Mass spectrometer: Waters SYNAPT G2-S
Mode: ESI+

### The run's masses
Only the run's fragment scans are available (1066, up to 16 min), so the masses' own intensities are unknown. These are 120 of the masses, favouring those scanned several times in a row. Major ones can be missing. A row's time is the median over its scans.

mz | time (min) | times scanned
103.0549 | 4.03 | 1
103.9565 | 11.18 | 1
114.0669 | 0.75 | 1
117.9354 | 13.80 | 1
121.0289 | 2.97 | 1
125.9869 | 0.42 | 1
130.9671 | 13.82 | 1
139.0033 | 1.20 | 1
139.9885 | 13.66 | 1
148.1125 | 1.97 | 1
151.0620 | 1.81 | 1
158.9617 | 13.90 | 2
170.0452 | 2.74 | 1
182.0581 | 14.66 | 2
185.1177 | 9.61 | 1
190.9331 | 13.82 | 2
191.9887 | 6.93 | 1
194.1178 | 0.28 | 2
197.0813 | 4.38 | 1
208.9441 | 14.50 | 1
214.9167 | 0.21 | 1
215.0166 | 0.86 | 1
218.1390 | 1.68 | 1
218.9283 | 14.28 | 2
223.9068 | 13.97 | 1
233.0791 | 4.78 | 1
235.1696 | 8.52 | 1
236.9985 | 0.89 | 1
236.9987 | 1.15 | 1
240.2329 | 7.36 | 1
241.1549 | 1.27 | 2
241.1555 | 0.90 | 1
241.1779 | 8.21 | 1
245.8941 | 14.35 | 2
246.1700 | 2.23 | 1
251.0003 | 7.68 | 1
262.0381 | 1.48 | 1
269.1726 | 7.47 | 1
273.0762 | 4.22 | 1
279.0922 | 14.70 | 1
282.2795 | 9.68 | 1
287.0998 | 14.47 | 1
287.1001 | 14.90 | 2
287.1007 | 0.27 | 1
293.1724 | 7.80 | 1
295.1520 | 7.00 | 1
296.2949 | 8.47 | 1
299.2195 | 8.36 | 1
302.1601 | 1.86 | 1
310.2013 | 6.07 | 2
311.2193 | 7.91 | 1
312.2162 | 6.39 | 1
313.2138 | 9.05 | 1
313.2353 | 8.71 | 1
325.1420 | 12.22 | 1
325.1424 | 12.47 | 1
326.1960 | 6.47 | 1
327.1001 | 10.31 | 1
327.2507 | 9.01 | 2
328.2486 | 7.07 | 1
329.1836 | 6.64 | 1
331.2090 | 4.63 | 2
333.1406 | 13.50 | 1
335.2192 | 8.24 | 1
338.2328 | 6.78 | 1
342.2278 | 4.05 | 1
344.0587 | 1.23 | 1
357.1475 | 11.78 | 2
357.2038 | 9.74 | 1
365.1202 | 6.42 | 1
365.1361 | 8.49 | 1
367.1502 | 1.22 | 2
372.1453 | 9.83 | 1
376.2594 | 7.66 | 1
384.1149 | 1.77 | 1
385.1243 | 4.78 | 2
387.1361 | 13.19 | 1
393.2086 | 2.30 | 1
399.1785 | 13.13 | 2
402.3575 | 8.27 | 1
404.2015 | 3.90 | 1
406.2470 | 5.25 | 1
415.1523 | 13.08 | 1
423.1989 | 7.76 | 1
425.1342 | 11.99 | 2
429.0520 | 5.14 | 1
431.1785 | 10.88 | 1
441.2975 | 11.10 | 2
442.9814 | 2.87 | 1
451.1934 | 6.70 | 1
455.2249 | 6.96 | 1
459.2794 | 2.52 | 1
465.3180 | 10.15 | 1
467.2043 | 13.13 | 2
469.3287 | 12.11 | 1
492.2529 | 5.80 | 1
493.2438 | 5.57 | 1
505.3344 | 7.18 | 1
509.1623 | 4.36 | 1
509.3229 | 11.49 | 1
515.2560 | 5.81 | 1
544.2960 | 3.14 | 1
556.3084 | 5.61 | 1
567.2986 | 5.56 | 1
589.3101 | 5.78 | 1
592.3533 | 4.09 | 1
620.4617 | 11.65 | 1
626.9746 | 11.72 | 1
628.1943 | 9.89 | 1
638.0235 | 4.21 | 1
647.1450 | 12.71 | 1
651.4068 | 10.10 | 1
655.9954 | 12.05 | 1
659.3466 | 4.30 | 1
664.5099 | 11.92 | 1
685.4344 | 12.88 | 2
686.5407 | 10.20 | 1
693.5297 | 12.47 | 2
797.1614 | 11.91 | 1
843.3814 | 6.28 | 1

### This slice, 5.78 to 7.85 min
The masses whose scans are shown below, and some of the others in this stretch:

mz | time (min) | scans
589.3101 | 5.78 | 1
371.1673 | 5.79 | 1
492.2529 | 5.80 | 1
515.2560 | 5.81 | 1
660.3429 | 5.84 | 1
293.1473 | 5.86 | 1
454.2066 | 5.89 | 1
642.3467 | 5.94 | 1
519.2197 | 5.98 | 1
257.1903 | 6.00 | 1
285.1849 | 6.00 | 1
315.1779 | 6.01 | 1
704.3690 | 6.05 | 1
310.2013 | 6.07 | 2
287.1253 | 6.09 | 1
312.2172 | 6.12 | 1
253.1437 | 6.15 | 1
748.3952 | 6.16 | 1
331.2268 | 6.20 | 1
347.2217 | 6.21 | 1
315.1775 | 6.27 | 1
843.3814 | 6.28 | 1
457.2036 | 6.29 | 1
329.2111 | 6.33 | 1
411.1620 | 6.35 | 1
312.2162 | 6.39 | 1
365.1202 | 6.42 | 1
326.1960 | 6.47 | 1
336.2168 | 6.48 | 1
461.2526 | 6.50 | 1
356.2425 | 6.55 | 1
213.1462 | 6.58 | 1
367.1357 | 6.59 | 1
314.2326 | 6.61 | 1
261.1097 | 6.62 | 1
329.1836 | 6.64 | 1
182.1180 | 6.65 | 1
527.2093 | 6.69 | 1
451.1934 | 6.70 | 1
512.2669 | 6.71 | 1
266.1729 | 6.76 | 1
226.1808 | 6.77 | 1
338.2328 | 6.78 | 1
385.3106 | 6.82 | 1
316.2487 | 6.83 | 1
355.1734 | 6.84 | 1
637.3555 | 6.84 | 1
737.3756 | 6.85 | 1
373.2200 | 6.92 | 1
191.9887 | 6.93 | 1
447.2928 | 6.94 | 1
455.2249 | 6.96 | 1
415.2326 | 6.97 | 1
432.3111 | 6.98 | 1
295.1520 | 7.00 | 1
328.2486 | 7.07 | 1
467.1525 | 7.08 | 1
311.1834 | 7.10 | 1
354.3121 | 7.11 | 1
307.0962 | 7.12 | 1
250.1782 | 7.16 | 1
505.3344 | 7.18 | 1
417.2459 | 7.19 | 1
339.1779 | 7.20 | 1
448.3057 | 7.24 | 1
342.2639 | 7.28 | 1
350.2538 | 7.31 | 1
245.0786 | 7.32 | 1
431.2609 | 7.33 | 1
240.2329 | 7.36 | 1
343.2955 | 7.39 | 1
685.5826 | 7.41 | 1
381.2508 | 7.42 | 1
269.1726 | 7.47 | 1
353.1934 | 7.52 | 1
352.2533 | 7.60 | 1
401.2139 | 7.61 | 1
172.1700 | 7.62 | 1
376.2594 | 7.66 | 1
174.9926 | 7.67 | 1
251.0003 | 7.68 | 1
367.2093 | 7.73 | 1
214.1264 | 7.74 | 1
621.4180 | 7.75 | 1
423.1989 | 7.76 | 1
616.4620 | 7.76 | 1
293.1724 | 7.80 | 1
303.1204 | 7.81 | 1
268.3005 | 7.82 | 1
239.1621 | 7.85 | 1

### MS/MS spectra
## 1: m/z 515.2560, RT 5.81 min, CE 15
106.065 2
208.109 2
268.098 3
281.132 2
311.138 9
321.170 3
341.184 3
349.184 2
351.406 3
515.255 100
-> Reads as multiply charged ion. This ion alone may not settle the call. Estimated probability 0.90. The spectrum may be mixed.

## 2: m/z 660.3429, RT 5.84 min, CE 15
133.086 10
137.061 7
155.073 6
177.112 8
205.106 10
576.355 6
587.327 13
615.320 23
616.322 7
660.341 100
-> Mass differences fit CH3NO to 615.320. Formula candidates: C28H54NO16+, score 0.52; C41H46N3O5+, score 0.10. Top candidate: [M+NH4]+ of C28H50O16. Assuming C28H54NO16+: assigned ions: 615.320 C27H51O15+, 587.327 C26H51O14+, 576.355 C25H54NO13+, 205.106 C9H17O5+, 177.112 C8H17O4+, 137.061 C8H9O2+, 133.086 C6H13O3+.

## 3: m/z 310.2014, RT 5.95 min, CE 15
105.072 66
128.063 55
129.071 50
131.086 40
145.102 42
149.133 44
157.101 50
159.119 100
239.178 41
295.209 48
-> Best ion formula, uncertain: C17H28NO4+. Some main peaks are unassigned, so the spectrum may be mixed.

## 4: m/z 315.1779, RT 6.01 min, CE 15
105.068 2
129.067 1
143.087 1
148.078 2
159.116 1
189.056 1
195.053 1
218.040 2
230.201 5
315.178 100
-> Fragments with one fitting formula: 143.087 C11H11+.

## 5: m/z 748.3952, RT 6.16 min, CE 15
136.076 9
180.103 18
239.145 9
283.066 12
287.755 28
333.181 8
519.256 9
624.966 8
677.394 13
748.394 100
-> Unassigned.

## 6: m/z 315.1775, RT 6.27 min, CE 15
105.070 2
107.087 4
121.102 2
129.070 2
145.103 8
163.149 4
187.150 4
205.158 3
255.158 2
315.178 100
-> Mass differences fit C2H4O2 to 255.158. Fragments with one fitting formula: 163.149 C12H19+, 145.103 C11H13+, 129.070 C10H9+, 121.102 C9H13+, 107.087 C8H11+, 105.070 C8H9+.

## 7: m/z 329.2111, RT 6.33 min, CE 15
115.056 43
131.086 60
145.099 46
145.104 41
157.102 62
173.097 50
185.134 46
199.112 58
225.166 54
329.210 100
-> Composition C21H29O3+; not identified further. Estimated probability 0.97.
Peak formulas, by exact mass:
m/z 329.210 C21H29O3+ precursor
m/z 199.112 C14H15O+
m/z 185.134 C14H17+
m/z 173.097 C12H13O+
m/z 157.102 C12H13+
m/z 131.086 C10H11+
m/z 115.056 C9H7+
Ranked candidates:
CC12CCCC=C1CCC1C2C(=O)CC2(C)C1CCC2(O)C(=O)CO as [M+H-H2O]+ 0.13
CC12CCC(=O)C=C1CCC1C2CCC2(C)C1CCC21OCC1=O as [M+H]+ 0.07
11beta,17alpha,21-Trihydroxypregnenolone, CC12CCC(O)CC1=CCC1C2C(O)CC2(C)C1CCC2(O)C(=O)CO as [M+H-2H2O]+ 0.04
not listed 0.76

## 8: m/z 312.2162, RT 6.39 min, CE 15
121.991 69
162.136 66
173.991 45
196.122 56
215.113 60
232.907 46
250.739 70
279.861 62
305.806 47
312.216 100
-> Best ion formula, uncertain: C17H30NO4+. This scan alone may not settle the call. Some main peaks are unassigned, so the spectrum may be mixed.

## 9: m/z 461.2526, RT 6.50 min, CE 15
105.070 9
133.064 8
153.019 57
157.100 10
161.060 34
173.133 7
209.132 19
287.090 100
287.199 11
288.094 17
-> Fragments with one fitting formula: 173.133 C13H17+, 105.070 C8H9+.

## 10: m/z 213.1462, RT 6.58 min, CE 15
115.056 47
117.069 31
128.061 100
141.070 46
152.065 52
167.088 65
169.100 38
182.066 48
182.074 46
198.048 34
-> Unassigned.

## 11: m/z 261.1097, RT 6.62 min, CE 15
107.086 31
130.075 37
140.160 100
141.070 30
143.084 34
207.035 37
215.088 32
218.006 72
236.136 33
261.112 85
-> Fragments with one fitting formula: 107.086 C8H11+.

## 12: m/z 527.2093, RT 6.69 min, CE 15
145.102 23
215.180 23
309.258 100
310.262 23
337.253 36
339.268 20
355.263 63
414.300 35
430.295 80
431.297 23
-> Fragments with one fitting formula: 145.102 C11H13+.

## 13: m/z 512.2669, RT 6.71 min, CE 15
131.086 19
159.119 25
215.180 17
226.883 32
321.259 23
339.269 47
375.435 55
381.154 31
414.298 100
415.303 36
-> Best ion formula, uncertain: C26H42NO7S+.

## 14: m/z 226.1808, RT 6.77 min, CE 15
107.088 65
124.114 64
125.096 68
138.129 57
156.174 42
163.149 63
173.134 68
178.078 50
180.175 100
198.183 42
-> Best ion formula, uncertain: C13H24NO2+. Some main peaks are unassigned, so the spectrum may be mixed.

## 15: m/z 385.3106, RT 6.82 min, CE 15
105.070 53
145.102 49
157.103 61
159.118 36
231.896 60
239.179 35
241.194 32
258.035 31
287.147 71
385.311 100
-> Best ion formula, uncertain: C26H41O2+.

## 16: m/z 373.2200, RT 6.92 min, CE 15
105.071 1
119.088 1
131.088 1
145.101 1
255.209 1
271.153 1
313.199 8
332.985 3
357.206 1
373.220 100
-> Mass differences fit C2H4O2 to 313.199.

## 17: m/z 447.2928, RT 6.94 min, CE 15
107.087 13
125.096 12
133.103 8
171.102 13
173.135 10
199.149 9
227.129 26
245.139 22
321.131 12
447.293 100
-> Best ion formula, uncertain: C26H40NO5+. The selected precursor is its M+1 isotope peak. Estimated probability 0.67.

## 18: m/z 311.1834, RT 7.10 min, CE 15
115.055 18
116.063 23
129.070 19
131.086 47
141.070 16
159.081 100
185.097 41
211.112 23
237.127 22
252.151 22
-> Fragments with one fitting formula: 141.070 C11H9+, 131.086 C10H11+, 129.070 C10H9+, 115.055 C9H7+.

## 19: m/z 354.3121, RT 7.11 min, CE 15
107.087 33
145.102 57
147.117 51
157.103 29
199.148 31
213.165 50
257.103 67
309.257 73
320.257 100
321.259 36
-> Fragments with one fitting formula: 147.117 C11H15+, 145.102 C11H13+, 107.087 C8H11+.

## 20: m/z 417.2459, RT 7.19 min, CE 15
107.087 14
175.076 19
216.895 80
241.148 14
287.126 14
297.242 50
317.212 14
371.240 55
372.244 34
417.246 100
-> Mass differences fit CH2O2 to 371.240. Fragments with one fitting formula: 107.087 C8H11+.

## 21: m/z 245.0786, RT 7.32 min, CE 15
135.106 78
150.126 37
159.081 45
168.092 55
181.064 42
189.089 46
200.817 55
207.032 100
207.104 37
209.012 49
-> Unassigned.

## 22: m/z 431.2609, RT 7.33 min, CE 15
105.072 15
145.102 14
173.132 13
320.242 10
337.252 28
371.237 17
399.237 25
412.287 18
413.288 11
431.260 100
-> Mass differences fit CH4O to 399.237. Fragments with one fitting formula: 145.102 C11H13+.

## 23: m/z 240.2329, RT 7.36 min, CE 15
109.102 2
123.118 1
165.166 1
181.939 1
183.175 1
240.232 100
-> Composition C15H30NO+; not identified further. May be an in-source fragment. Estimated probability 1.00.
Peak formulas, by exact mass:
m/z 240.232 C15H30NO+ precursor
m/z 183.175 C12H23O+ (C3H7N lost)
m/z 123.118 C9H15+
m/z 109.102 C8H13+

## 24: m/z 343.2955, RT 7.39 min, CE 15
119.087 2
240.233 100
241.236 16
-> Composition C19H39N2O3+; not identified further. Estimated probability 1.00.
Peak formulas, by exact mass:
m/z 240.233 C15H30NO+

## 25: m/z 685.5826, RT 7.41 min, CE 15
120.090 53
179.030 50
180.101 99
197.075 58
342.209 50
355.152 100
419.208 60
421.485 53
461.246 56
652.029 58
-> Best ion formula, uncertain: C38H77N4O6+. This ion alone may not settle the call.

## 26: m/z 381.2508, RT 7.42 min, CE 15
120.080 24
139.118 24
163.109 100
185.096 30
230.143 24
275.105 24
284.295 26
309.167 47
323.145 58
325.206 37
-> Best ion formula, uncertain: C19H38KN2O3+. This ion alone may not settle the call. Some main peaks are unassigned, so the spectrum may be mixed.

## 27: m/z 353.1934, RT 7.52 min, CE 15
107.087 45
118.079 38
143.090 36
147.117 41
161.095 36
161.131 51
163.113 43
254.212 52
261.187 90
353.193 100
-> Fragments with one fitting formula: 163.113 C11H15O+, 147.117 C11H15+.

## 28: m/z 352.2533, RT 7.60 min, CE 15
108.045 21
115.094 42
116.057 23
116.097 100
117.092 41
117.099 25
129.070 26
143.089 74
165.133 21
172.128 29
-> Fragments with one fitting formula: 129.070 C10H9+, 117.092 C6H13O2+.

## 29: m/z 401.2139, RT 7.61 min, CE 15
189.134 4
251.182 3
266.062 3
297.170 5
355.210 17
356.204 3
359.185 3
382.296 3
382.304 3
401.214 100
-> Mass differences fit CH2O2 to 355.210.

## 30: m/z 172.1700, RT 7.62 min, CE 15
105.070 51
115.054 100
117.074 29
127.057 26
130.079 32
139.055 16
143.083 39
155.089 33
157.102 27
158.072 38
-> Unassigned.

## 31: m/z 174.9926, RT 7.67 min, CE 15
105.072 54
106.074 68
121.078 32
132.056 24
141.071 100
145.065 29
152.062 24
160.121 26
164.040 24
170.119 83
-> No confident match or formula.

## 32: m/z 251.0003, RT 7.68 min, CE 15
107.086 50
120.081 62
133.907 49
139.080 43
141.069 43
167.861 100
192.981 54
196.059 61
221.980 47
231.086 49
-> No annotation.

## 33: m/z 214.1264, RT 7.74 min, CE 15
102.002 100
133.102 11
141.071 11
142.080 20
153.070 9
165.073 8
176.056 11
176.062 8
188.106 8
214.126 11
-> [M+H]+ of C11H19NOS; best candidate, uncertain: Octhilinone, CCCCCCCCn1sccc1=O. Estimated probability 0.58.
Peak formulas, by exact mass:
m/z 214.126 C11H20NOS+ precursor
m/z 165.073 C10H13S+
m/z 133.102 C10H13+
m/z 102.002 C3H4NOS+
Ranked candidates for C11H19NOS [M+H]+:
Octhilinone, CCCCCCCCn1sccc1=O 0.58
not listed 0.42

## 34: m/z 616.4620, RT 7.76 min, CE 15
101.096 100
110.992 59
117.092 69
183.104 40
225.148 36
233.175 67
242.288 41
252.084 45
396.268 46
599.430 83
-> Best ion formula, uncertain: C30H66NO11+. This spectrum alone may not be enough to confirm it.

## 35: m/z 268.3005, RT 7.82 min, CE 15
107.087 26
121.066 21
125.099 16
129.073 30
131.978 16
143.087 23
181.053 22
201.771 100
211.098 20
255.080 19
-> Unknown. The spectrum may be mixed.

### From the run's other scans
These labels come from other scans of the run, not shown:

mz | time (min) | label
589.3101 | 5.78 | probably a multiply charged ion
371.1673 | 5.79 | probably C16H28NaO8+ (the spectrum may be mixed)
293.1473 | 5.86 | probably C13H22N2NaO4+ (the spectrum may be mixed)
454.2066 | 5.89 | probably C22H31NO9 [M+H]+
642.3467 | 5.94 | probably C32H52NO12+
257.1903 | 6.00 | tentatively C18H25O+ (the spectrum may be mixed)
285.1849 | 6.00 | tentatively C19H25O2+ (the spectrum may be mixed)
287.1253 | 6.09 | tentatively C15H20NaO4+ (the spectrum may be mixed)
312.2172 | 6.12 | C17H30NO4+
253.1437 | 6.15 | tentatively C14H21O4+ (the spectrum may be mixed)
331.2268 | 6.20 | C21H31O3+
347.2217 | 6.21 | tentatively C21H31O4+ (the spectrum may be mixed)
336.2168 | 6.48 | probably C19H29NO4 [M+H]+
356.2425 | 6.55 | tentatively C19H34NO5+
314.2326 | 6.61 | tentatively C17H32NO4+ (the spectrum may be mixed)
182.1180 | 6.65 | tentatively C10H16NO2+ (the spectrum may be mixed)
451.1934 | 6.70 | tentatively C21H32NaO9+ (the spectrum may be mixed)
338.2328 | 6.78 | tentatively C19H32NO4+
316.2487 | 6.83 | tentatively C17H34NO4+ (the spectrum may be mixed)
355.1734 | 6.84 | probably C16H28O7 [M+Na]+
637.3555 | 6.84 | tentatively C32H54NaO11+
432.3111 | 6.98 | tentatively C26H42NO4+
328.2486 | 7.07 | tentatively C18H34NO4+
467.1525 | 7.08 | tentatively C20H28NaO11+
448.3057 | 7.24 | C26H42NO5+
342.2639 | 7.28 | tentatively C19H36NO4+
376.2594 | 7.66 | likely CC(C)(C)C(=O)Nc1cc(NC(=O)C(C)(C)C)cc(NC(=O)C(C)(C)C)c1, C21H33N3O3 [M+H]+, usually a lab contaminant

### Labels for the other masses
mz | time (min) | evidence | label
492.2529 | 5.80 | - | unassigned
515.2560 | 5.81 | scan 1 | probably a multiply charged ion
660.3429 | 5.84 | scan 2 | unassigned
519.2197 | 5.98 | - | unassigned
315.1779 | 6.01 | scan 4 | unassigned
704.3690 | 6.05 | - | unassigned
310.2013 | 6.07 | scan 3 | tentatively C17H28NO4+ (the spectrum may be mixed)
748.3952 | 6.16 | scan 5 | unassigned
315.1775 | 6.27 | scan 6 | unassigned
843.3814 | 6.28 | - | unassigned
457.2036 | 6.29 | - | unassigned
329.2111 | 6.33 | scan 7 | C21H29O3+
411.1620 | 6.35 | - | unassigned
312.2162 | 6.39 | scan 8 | tentatively C17H30NO4+ (the spectrum may be mixed)
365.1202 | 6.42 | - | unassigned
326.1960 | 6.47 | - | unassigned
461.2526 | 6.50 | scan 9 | unassigned
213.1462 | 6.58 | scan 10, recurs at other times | unassigned (perhaps background, or a peak's tail)
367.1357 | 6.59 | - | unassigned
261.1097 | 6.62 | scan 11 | unassigned
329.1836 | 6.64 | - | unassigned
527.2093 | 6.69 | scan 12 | unassigned
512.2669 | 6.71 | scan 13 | tentatively C26H42NO7S+
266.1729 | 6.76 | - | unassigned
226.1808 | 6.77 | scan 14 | tentatively C13H24NO2+ (the spectrum may be mixed)
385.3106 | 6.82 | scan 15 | tentatively C26H41O2+
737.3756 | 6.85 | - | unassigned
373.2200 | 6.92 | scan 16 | unassigned
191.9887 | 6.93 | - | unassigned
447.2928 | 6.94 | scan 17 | perhaps an isotope peak of C26H40NO5+
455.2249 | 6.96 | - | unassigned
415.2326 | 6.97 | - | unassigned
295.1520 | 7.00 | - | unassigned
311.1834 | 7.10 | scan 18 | unassigned
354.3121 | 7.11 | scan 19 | unassigned
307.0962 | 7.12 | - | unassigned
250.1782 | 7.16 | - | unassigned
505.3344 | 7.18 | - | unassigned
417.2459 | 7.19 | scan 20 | unassigned
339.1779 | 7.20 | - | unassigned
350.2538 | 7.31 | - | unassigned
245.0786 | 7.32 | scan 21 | unassigned
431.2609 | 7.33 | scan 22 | unassigned
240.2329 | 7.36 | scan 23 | C15H30NO+
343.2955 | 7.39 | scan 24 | C19H39N2O3+
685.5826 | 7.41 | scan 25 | tentatively C38H77N4O6+
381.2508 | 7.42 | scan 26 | tentatively C19H38KN2O3+ (the spectrum may be mixed)
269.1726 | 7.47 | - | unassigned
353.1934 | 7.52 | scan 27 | unassigned
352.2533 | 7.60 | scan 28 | unassigned
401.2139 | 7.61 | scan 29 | unassigned
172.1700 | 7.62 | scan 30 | unassigned
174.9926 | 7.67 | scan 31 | unassigned
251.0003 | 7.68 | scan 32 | unassigned
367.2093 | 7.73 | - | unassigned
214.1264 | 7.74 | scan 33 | tentatively Octhilinone, C11H19NOS [M+H]+, usually a lab contaminant
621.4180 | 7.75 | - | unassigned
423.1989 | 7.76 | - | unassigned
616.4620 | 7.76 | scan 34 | tentatively C30H66NO11+
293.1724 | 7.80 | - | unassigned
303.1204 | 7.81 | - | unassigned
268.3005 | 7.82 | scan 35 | unassigned
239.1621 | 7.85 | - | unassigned